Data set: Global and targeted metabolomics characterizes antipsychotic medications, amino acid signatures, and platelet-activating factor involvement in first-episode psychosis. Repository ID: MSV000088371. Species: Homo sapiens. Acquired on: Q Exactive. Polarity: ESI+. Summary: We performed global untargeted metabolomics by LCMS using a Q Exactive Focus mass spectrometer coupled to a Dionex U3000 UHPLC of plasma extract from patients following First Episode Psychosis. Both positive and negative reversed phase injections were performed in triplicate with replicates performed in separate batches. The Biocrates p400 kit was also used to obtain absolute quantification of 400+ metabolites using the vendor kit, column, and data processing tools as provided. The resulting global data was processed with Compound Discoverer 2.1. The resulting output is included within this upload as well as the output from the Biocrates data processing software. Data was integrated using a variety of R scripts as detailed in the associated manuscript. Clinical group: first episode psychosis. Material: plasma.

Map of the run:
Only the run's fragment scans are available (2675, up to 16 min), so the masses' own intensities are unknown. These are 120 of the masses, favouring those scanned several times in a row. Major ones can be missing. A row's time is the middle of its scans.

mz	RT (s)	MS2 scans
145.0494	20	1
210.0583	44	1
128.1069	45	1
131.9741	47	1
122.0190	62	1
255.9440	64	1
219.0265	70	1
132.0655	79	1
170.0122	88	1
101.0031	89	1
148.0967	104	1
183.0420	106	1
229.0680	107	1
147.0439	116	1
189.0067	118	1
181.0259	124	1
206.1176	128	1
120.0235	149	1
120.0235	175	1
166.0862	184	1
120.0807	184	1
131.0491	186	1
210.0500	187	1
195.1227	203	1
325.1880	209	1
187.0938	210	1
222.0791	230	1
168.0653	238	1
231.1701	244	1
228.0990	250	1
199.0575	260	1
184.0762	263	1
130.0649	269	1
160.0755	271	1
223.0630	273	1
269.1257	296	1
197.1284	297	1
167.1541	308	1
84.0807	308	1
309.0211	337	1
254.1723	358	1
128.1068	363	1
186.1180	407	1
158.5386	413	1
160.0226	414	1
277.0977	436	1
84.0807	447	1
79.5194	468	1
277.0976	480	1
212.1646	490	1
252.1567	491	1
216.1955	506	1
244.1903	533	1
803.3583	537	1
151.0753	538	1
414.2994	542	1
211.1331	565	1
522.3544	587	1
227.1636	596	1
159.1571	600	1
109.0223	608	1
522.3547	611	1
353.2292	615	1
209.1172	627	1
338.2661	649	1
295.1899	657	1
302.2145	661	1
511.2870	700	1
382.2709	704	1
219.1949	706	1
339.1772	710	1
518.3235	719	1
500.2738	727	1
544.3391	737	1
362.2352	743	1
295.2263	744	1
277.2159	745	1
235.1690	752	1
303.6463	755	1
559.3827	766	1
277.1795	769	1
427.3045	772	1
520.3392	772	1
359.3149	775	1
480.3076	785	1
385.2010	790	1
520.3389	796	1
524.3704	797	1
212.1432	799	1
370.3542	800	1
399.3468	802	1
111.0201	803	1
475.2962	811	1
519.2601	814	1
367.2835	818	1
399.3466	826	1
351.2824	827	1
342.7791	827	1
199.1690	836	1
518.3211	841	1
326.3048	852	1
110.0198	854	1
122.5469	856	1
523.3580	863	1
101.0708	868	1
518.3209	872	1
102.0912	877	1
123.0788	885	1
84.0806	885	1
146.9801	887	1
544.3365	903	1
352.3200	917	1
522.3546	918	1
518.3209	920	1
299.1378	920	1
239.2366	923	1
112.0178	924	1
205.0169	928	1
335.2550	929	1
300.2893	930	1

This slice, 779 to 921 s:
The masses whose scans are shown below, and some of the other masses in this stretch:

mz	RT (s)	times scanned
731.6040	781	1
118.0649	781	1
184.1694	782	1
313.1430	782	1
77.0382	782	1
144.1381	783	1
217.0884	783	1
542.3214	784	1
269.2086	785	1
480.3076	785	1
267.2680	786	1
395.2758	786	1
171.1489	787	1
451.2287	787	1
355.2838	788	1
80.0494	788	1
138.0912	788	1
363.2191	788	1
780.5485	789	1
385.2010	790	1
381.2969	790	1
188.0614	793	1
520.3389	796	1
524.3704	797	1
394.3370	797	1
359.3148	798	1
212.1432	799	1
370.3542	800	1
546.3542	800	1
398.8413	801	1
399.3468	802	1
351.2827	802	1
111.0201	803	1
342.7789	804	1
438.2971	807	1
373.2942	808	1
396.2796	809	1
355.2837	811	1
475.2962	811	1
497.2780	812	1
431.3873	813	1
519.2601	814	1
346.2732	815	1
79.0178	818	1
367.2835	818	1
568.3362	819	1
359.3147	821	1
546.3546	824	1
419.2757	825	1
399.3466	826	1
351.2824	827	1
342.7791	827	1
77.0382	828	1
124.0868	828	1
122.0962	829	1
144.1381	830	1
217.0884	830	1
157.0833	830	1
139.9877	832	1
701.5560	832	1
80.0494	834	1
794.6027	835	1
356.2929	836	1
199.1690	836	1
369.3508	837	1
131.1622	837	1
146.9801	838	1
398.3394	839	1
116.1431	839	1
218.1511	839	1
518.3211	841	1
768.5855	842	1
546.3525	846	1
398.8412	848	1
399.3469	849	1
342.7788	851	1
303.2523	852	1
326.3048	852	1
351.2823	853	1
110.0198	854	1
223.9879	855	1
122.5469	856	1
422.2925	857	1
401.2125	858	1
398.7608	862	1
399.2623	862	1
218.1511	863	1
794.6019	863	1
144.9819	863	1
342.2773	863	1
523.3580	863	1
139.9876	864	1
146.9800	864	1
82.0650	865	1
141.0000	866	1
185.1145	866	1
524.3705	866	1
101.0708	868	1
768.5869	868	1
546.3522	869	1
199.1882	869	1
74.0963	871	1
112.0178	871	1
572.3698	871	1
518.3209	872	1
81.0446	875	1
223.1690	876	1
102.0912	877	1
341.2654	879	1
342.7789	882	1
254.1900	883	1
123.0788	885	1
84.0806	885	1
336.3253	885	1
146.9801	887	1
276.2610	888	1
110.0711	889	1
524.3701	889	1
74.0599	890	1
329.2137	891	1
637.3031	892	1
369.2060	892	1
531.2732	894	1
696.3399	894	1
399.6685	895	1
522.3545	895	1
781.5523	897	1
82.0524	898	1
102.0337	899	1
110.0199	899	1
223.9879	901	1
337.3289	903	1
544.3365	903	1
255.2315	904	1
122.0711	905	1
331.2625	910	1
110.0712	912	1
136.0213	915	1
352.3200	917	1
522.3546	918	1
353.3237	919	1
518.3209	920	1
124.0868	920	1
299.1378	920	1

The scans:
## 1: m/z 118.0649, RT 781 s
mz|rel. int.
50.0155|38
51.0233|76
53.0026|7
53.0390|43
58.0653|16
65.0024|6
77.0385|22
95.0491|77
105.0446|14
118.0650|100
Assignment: The ion is C8H8N+.
Peak assignments:
  118.0650 = precursor
  77.0385 = C6H5+ (C2H3N lost)
  53.0390 = C4H5+ (C4H3N lost)
  51.0233 = C4H3+ (C4H5N lost)
  50.0155 = C4H2+•

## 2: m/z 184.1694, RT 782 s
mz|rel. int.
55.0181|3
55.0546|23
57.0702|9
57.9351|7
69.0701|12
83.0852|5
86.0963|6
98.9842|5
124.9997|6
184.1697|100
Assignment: The ion is C11H22NO+. This scan alone may not settle the call.
Peak assignments:
  184.1697 = precursor
  86.0963 = C5H12N+ (C6H10O lost)
  83.0852 = C6H11+
  69.0701 = C5H9+
  57.0702 = C4H9+
  55.0546 = C4H7+
  55.0181 = C3H3O+

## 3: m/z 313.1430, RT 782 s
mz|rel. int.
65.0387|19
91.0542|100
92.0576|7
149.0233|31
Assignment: [M+H]+ of C19H20O4; probably Benzyl butyl phthalate, CCCCOC(=O)c1ccccc1C(=O)OCc1ccccc1 or a near isomer. Likely class: Benzene and substituted derivatives.
Peak assignments:
  149.0233 = C8H5O3+
  91.0542 = C7H7+
  65.0387 = C5H5+

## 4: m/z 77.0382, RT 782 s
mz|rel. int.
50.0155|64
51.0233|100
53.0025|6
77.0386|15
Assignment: Tentative composition C6H5+.
Peak assignments:
  77.0386 = precursor
  51.0233 = C4H3+ (C2H2 lost)
  50.0155 = C4H2+•

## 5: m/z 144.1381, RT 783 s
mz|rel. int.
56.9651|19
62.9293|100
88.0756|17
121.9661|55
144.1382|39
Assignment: The ion is C8H18NO+. This scan alone may not settle the call. Some main peaks are unassigned, so the spectrum may be mixed.

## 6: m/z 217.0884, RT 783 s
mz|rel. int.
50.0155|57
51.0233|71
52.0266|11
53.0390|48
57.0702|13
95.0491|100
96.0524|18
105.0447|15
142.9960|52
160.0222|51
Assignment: Small ions: 95.0491 C6H7O+, 57.0702 C4H9+, 53.0390 C4H5+, 51.0233 C4H3+. Tentative formulas, best first: C10H17O3S+ 0.27. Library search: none.

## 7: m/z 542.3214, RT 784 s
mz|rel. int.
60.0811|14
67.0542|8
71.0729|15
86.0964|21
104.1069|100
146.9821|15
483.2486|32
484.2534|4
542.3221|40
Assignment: Ion C26H50NNaO7P+, likely [M+Na]+ of C26H50NO7P; structure open.
Peak assignments:
  542.3221 = precursor
  483.2486 = C23H41NaO7P+ (C3H9N lost)
  146.9821 = C2H5NaO4P+
  104.1069 = C5H14NO+
  86.0964 = C5H12N+
  67.0542 = C5H7+
  60.0811 = C3H10N+

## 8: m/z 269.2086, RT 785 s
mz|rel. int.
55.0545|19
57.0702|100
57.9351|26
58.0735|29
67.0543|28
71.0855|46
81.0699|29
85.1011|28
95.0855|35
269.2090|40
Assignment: Ion C14H30NaO3+, likely [M+Na]+ of C14H30O3; structure open.
Candidates for C14H30O3 [M+Na]+, with the chance of each:
  2-(2-decoxyethoxy)ethanol, CCCCCCCCCCOCCOCCO, p=0.07
  1-(trioxidanyl)tetradecane, CCCCCCCCCCCCCCOOO, p=0.04
  other, p=0.89
Peak assignments:
  269.2090 = precursor
  95.0855 = C7H11+
  85.1011 = C6H13+
  81.0699 = C6H9+
  71.0855 = C5H11+
  67.0543 = C5H7+
  57.0702 = C4H9+
  55.0545 = C4H7+

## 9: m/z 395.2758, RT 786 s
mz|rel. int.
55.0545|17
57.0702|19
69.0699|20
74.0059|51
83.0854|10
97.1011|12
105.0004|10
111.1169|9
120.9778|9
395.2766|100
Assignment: The ion is C21H40NaO5+. Another ion of the same compound would help confirm this.

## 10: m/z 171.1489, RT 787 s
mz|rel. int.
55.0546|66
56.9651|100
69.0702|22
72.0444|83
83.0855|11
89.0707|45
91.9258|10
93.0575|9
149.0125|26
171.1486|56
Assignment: Ion C9H19N2O+, likely [M+H]+ of C9H18N2O; structure open.
Candidates for C9H18N2O [M+H]+, with the chance of each:
  3-Cyclohexyl-1,1-dimethylurea, CN(C)C(=O)NC1CCCCC1, p=0.38
  other, p=0.62
Peak assignments:
  171.1486 = precursor
  89.0707 = C3H9N2O+ (C6H10 lost)
  83.0855 = C6H11+ (C3H8N2O lost)
  72.0444 = C3H6NO+ (C6H13N lost)
  69.0702 = C5H9+
  55.0546 = C4H7+

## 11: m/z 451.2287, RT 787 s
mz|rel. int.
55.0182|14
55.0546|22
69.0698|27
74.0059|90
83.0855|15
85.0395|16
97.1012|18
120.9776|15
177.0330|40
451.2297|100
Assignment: Small ions: 97.1012 C7H13+, 85.0395 C3H5N2O+, 83.0855 C6H11+, 69.0698 C5H9+, 55.0546 C4H7+, 55.0182 C3H3O+. Tentative formulas, best first: C20H39N2O5S2+ 0.08. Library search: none.

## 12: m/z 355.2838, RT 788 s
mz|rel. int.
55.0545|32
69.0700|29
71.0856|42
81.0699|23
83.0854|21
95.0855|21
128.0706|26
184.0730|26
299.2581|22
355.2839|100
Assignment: Small ions: 128.0706 C6H10NO2+, 95.0855 C7H11+, 83.0854 C6H11+, 81.0699 C6H9+, 71.0856 C5H11+, 69.0700 C5H9+, 55.0545 C4H7+. No confident formula. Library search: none.

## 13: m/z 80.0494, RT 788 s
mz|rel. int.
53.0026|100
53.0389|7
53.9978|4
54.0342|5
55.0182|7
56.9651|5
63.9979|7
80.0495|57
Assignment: The ion is C5H6N+. This scan alone may not settle the call. Some main peaks are unassigned, so the spectrum may be mixed.

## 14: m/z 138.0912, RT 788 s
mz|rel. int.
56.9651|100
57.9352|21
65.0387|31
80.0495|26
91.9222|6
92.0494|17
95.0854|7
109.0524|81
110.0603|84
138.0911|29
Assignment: The ion is C8H12NO+.
Peak assignments:
  138.0911 = precursor
  110.0603 = C6H8NO+ (C2H4 lost)
  109.0524 = C6H7NO+•
  95.0854 = C7H11+ (HNCO lost)
  92.0494 = C6H6N+ (C2H6O lost)
  80.0495 = C5H6N+ (C3H6O lost)
  65.0387 = C5H5+ (C3H7NO lost)

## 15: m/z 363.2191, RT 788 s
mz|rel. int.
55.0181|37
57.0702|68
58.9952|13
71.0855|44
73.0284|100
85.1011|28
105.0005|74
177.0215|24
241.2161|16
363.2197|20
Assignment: Tentative composition C18H35O5S+.
Candidates for C18H34O5S [M+H]+, with the chance of each:
  CCCCCCCCCCCCOC(=O)CCS(=O)CCC(=O)O (in silico), p=0.17
  other, p=0.83
Peak assignments:
  363.2197 = precursor
  241.2161 = C15H29O2+
  177.0215 = C6H9O4S+
  105.0005 = C3H5O2S+
  85.1011 = C6H13+
  73.0284 = C3H5O2+
  71.0855 = C5H11+
  58.9952 = C2H3S+
  57.0702 = C4H9+
  55.0181 = C3H3O+

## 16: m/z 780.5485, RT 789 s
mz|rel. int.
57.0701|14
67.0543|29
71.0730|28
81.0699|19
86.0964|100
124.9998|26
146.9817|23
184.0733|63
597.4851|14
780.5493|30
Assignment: Likely the lipid PC 34:2 (C42H80NO8P, [M+Na]+). Another ion of the same compound would help confirm this.
Peak assignments:
  780.5493 = precursor
  146.9817 = C2H5NaO4P+
  86.0964 = C5H12N+
  81.0699 = C6H9+
  67.0543 = C5H7+
  57.0701 = C4H9+

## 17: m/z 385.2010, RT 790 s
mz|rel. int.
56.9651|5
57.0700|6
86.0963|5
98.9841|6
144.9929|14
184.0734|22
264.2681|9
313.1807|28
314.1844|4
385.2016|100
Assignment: Small ions: 86.0963 C5H12N+, 57.0700 C4H9+. No confident formula. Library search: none.

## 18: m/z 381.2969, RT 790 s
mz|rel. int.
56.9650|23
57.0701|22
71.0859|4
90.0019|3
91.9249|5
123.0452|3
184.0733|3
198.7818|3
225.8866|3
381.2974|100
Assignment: The ion is C21H42NaO4+. Another ion of the same compound would help confirm this.

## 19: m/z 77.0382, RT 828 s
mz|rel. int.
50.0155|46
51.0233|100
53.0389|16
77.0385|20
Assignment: Tentative composition C6H5+.
Candidates for C6H6O [M+H-H2O]+, with the chance of each:
  Phenol, Oc1ccccc1, p=0.39
  other, p=0.61
Peak assignments:
  77.0385 = precursor
  51.0233 = C4H3+ (C2H2 lost)
  50.0155 = C4H2+•

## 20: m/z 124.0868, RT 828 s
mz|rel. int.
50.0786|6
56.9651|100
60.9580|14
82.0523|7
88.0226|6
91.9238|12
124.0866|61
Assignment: Reads as inorganic or metal-containing ion.

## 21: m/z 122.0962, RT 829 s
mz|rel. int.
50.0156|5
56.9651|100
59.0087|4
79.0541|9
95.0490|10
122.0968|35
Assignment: Tentative composition C8H12N+. Some main peaks are unassigned, so the spectrum may be mixed.

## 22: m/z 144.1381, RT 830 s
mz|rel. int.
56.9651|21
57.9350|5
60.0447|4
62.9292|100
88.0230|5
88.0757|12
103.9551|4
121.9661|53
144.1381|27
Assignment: The ion is C8H18NO+. This scan alone may not settle the call. Some main peaks are unassigned, so the spectrum may be mixed.

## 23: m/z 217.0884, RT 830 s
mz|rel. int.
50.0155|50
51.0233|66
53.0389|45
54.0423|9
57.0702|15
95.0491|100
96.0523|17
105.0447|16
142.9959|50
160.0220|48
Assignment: Small ions: 95.0491 C6H7O+, 57.0702 C4H9+, 53.0389 C4H5+, 51.0233 C4H3+. Tentative formulas, best first: C10H17O3S+ 0.14. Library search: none.

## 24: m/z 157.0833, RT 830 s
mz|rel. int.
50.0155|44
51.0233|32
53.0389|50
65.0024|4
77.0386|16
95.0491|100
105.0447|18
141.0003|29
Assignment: Tentative formulas, best first: C6H14NaO3+ 0.13. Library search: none.

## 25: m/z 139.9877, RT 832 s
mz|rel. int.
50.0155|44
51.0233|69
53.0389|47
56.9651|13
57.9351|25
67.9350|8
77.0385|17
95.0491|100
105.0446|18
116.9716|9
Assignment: No confident formula. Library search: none.

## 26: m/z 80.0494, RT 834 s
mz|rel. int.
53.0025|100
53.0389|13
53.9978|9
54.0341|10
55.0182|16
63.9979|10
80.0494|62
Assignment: The ion is C5H6N+. This scan alone may not settle the call. Some main peaks are unassigned, so the spectrum may be mixed.

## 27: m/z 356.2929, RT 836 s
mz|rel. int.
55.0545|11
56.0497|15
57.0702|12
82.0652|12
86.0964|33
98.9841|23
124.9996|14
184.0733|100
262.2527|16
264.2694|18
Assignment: Small ions: 86.0964 C5H12N+, 82.0652 C5H8N+, 57.0702 C4H9+, 56.0497 C3H6N+, 55.0545 C4H7+. No confident formula. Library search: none.

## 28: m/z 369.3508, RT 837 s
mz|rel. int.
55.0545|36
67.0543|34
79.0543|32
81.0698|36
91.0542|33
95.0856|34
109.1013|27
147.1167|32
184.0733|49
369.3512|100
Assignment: Small ions: 147.1167 C11H15+, 109.1013 C8H13+, 95.0856 C7H11+, 91.0542 C7H7+, 81.0698 C6H9+, 79.0543 C6H7+, 67.0543 C5H7+, 55.0545 C4H7+. No confident formula. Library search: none.

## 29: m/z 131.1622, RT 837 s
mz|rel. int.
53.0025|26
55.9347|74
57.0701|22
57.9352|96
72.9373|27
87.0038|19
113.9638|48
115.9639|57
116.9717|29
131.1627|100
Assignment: Reads as inorganic or metal-containing ion.

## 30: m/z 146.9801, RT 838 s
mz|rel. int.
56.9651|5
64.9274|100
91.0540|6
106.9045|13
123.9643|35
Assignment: Reads as inorganic or metal-containing ion.

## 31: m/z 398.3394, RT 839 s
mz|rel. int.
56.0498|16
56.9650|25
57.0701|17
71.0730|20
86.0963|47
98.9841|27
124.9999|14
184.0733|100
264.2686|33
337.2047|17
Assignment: Small ions: 86.0963 C5H12N+, 57.0701 C4H9+, 56.0498 C3H6N+. No confident formula. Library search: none.

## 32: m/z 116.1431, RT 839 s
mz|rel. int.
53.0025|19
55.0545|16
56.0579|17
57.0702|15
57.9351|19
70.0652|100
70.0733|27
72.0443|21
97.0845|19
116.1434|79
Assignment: Mass differences fit C3H9N to 57.0702. Small ions: 57.0702 C4H9+. No confident formula. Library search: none.

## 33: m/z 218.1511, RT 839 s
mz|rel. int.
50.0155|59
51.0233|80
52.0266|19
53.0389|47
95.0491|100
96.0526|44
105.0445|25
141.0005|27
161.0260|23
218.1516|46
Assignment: Small ions: 95.0491 C6H7O+, 53.0389 C4H5+, 51.0233 C4H3+. No confident formula. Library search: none.

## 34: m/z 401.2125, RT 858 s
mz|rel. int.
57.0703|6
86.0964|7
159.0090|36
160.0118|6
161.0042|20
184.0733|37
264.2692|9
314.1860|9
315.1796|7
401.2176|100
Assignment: Small ions: 86.0964 C5H12N+, 57.0703 C4H9+. No confident formula. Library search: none.

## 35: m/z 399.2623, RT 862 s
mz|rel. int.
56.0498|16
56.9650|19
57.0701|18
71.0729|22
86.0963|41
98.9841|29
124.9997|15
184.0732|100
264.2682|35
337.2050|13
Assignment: Small ions: 86.0963 C5H12N+, 57.0701 C4H9+, 56.0498 C3H6N+. No confident formula. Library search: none.

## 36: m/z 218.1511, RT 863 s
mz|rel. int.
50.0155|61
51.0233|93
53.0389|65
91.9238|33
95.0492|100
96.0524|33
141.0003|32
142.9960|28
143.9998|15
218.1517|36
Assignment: Ion C12H21NNaO+, likely [M+Na]+ of C12H21NO; structure open. Another ion of the same compound would help confirm this.
Peak assignments:
  218.1517 = precursor
  95.0492 = C6H7O+
  53.0389 = C4H5+
  51.0233 = C4H3+
  50.0155 = C4H2+•

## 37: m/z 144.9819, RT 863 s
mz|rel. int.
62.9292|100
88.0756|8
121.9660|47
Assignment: Reads as inorganic or metal-containing ion.

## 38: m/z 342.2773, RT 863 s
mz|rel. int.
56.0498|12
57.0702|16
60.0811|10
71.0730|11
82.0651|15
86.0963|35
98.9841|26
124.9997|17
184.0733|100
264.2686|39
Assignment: Small ions: 86.0963 C5H12N+, 82.0651 C5H8N+, 60.0811 C3H10N+, 57.0702 C4H9+, 56.0498 C3H6N+. No confident formula. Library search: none.

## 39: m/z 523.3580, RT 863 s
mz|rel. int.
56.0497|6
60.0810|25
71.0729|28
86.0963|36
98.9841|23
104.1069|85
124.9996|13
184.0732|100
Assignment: The ion is C26H53NO7P+. What was isolated is the M+1 isotope of that ion.

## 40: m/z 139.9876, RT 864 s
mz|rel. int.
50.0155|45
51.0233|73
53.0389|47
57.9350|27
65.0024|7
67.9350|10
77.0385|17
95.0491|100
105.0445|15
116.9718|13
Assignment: No confident formula. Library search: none.

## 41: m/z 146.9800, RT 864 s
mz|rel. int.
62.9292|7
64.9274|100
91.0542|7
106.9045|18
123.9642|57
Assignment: Reads as inorganic or metal-containing ion.

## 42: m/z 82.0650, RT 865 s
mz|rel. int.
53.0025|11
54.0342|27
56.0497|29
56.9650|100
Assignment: The ion is C5H8N+. Some main peaks are unassigned, so the spectrum may be mixed.

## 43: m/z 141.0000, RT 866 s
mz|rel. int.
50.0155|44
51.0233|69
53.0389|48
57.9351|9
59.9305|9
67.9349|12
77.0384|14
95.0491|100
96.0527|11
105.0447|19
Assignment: The ion is C6H5O2S+.
Peak assignments:
  77.0384 = C6H5+ (O2S lost)
  53.0389 = C4H5+ (C2O2S lost)
  51.0233 = C4H3+ (C2H2O2S lost)
  50.0155 = C4H2+•

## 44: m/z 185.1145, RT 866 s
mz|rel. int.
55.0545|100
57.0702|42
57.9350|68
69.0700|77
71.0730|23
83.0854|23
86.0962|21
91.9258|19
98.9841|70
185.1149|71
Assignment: Small ions: 57.0702 C4H9+. No confident formula. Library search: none.

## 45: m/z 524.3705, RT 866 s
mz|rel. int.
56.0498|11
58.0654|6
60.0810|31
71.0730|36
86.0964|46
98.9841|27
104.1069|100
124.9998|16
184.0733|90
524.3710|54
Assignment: lysophosphatidylcholine; LPC 18:0; C26H54NO7P; [M+H]+. The spectrum gives chain length, not branching or attachment site.
Peak assignments:
  524.3710 = precursor
  184.0733 = C5H15NO4P+
  124.9998 = C2H6O4P+
  104.1069 = C5H14NO+
  98.9841 = H4O4P+
  86.0964 = C5H12N+
  60.0810 = C3H10N+
  58.0654 = C3H8N+
  56.0498 = C3H6N+

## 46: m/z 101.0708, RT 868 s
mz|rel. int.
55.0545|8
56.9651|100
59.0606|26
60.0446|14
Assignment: The ion is C4H9N2O+. Some main peaks are unassigned, so the spectrum may be mixed.

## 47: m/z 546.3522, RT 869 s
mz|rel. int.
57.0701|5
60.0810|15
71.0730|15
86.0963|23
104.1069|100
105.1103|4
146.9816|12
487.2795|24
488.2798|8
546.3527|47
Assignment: Comes out with scan 45, and the two masses fit one molecule, C26H54NO7P, as [M+H]+ there and [M+Na]+ here. The ion is then C26H54NNaO7P+.
Peak assignments:
  546.3527 = precursor
  487.2795 = C23H45NaO7P+ (C3H9N lost)
  146.9816 = C2H5NaO4P+
  104.1069 = C5H14NO+
  86.0963 = C5H12N+
  60.0810 = C3H10N+
  57.0701 = C4H9+

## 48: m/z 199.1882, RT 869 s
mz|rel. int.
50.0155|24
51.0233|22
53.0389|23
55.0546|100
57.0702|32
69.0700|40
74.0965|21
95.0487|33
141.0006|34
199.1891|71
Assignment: Ion C12H24NO+, likely [M+H]+ of C12H23NO; structure open. What was isolated is the M+1 isotope of that ion.

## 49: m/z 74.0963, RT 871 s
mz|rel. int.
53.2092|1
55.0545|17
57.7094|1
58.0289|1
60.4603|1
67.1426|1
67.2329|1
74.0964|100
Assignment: The ion is C4H12N+.

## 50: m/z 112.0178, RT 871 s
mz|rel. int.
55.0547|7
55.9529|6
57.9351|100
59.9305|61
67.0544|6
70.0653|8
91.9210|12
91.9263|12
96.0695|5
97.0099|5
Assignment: No confident formula. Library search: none.

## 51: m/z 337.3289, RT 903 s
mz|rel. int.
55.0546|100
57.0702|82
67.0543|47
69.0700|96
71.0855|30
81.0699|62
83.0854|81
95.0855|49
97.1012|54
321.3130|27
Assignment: Tentative composition C22H42NO+. What was isolated is the M+1 isotope of that ion.

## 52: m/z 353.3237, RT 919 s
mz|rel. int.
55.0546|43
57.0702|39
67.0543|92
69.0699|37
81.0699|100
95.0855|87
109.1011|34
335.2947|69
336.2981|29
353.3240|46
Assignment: The ion is C22H42NO2+. What was isolated is the M+1 isotope of that ion.

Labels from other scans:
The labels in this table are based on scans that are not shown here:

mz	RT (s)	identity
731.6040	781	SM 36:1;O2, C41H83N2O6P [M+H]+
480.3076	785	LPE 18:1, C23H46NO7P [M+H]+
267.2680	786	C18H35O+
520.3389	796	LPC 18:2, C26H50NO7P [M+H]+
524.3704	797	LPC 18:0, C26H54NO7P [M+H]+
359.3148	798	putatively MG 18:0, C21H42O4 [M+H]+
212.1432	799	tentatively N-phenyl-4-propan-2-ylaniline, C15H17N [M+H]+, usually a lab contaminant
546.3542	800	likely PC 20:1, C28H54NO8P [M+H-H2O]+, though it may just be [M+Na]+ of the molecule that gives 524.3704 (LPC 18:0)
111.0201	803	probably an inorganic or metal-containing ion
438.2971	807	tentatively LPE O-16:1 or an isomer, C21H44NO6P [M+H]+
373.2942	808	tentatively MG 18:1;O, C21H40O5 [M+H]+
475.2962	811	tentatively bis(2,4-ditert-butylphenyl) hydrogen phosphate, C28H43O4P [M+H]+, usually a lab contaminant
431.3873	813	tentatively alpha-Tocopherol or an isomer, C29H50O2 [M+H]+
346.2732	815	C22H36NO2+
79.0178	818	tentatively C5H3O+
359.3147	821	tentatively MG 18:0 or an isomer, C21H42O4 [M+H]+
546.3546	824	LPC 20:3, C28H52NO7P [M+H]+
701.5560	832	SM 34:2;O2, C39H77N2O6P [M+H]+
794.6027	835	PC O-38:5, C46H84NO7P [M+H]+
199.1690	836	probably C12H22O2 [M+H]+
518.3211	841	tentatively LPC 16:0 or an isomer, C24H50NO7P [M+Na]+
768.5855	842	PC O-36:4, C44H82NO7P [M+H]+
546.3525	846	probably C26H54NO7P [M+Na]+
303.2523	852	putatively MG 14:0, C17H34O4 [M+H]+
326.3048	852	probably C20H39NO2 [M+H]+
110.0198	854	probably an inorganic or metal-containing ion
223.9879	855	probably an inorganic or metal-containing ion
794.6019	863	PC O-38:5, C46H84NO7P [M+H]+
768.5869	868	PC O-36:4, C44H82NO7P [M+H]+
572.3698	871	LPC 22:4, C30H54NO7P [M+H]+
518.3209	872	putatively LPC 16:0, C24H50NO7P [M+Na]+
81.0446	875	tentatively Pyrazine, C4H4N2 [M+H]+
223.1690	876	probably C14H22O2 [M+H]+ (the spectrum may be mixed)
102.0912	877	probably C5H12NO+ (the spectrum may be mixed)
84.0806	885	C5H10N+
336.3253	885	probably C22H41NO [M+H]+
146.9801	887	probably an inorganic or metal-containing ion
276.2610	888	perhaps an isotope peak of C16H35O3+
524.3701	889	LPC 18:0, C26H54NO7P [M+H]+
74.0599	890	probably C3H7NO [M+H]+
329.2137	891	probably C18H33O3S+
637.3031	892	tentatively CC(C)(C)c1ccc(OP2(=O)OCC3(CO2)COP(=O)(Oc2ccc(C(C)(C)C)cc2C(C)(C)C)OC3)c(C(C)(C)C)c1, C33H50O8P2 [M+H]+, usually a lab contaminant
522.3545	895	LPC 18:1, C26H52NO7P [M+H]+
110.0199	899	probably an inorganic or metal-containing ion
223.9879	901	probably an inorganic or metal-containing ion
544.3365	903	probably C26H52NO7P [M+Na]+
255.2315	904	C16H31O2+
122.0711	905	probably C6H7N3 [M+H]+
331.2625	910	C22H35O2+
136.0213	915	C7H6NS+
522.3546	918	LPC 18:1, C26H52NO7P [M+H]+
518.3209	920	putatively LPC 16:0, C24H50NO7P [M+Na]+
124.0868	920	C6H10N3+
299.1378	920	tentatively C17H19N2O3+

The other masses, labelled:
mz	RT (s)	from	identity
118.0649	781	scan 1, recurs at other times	C8H8N+ (perhaps background, or a peak's tail)
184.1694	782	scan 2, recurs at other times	probably C11H22NO+ (perhaps background, or a peak's tail)
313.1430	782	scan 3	likely Benzyl butyl phthalate or an isomer, C19H20O4 [M+H]+, usually a lab contaminant
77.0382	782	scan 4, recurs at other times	tentatively C6H5+ (perhaps background, or a peak's tail)
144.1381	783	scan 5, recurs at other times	probably C8H18NO+ (the spectrum may be mixed) (perhaps background, or a peak's tail)
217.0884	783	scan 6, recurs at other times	unlabelled (perhaps background, or a peak's tail)
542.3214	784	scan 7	probably C26H50NO7P [M+Na]+
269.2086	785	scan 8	probably C14H30O3 [M+Na]+
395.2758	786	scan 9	probably C21H40NaO5+
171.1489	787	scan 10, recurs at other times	probably C9H18N2O [M+H]+ (perhaps background, or a peak's tail)
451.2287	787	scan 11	unlabelled
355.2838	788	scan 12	unlabelled
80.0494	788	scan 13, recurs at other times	probably C5H6N+ (the spectrum may be mixed) (perhaps background, or a peak's tail)
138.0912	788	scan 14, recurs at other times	C8H12NO+ (perhaps background, or a peak's tail)
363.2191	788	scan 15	tentatively C18H35O5S+
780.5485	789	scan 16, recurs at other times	likely PC 34:2, C42H80NO8P [M+Na]+ (perhaps background, or a peak's tail)
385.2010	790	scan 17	unlabelled
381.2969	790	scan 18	probably C21H42NaO4+
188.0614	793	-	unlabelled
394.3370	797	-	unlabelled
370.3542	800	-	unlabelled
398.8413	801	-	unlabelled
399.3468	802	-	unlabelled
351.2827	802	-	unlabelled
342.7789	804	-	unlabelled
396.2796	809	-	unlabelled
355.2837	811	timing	probably [M+H-H2O]+ of the molecule that gives 373.2942 (tentatively MG 18:1;O)
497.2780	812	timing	probably [M+Na]+ of the molecule that gives 475.2962 (C28H43O4P), usually a lab contaminant
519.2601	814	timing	probably [M+2Na-H]+ of the molecule that gives 475.2962 (C28H43O4P), usually a lab contaminant
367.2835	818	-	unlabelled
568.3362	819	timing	probably [M+Na]+ of the molecule that gives 546.3546 (LPC 20:3)
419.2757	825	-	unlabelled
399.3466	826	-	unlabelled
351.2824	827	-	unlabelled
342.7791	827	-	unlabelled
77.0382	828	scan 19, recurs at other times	tentatively C6H5+ (perhaps background, or a peak's tail)
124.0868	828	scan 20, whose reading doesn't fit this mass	unlabelled
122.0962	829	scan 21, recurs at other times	tentatively C8H12N+ (the spectrum may be mixed) (perhaps background, or a peak's tail)
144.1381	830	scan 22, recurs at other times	probably C8H18NO+ (the spectrum may be mixed) (perhaps background, or a peak's tail)
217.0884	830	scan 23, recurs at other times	unlabelled (perhaps background, or a peak's tail)
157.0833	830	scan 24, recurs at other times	unlabelled (perhaps background, or a peak's tail)
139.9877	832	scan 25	unlabelled
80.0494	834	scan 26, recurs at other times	probably C5H6N+ (the spectrum may be mixed) (perhaps background, or a peak's tail)
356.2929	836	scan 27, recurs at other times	unlabelled (perhaps background, or a peak's tail)
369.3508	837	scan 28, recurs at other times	unlabelled (perhaps background, or a peak's tail)
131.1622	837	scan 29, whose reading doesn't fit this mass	unlabelled
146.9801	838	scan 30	probably an inorganic or metal-containing ion
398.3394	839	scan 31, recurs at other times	unlabelled (perhaps background, or a peak's tail)
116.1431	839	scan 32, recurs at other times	unlabelled (perhaps background, or a peak's tail)
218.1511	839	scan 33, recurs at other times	unlabelled (perhaps background, or a peak's tail)
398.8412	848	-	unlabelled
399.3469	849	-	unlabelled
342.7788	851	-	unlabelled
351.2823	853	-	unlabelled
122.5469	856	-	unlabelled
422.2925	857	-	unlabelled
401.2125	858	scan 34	unlabelled
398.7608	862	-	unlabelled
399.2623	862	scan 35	unlabelled
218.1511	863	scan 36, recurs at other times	probably C12H21NO [M+Na]+ (perhaps background, or a peak's tail)
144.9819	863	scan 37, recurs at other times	probably an inorganic or metal-containing ion (perhaps background, or a peak's tail)
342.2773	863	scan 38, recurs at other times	unlabelled (perhaps background, or a peak's tail)
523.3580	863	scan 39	perhaps an isotope peak of C26H53NO7P+
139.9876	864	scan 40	unlabelled
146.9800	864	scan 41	probably an inorganic or metal-containing ion
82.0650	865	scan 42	probably C5H8N+ (the spectrum may be mixed)
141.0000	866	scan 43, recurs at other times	C6H5O2S+ (perhaps background, or a peak's tail)
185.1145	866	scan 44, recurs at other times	unlabelled (perhaps background, or a peak's tail)
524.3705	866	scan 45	LPC 18:0, C26H54NO7P [M+H]+
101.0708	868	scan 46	probably C4H9N2O+ (the spectrum may be mixed)
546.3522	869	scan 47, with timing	probably [M+Na]+ of the molecule that gives 524.3705 (LPC 18:0)
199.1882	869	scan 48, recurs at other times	perhaps an isotope peak of C12H24NO+ (perhaps background, or a peak's tail)
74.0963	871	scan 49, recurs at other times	probably C4H12N+ (perhaps background, or a peak's tail)
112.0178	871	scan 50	unlabelled
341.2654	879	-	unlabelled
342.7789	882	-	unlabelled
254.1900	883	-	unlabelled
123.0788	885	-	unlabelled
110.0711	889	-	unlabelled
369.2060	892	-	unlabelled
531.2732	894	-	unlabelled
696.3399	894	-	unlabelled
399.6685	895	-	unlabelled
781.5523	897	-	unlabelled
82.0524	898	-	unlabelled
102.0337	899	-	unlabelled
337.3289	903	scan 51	perhaps an isotope peak of C22H42NO+
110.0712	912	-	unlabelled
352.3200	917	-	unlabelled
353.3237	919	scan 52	perhaps an isotope peak of C22H42NO2+

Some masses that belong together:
- At 808 s, 2 masses probably come from one molecule, tentatively MG 18:1;O (C21H40O5): 373.2942 [M+H]+ and 355.2837 [M+H-H2O]+.
- At 811 s, 3 masses probably come from one molecule, tentatively bis(2,4-ditert-butylphenyl) hydrogen phosphate (C28H43O4P), usually a lab contaminant: 475.2962 [M+H]+, 497.2780 [M+Na]+ and 519.2601 [M+2Na-H]+.
- At 824 s, 2 masses probably come from one molecule, LPC 20:3 (C28H52NO7P): 546.3546 [M+H]+ and 568.3362 [M+Na]+.
- At 866 s, 2 masses probably come from one molecule, LPC 18:0 (C26H54NO7P): 524.3705 [M+H]+ and 546.3522 [M+Na]+.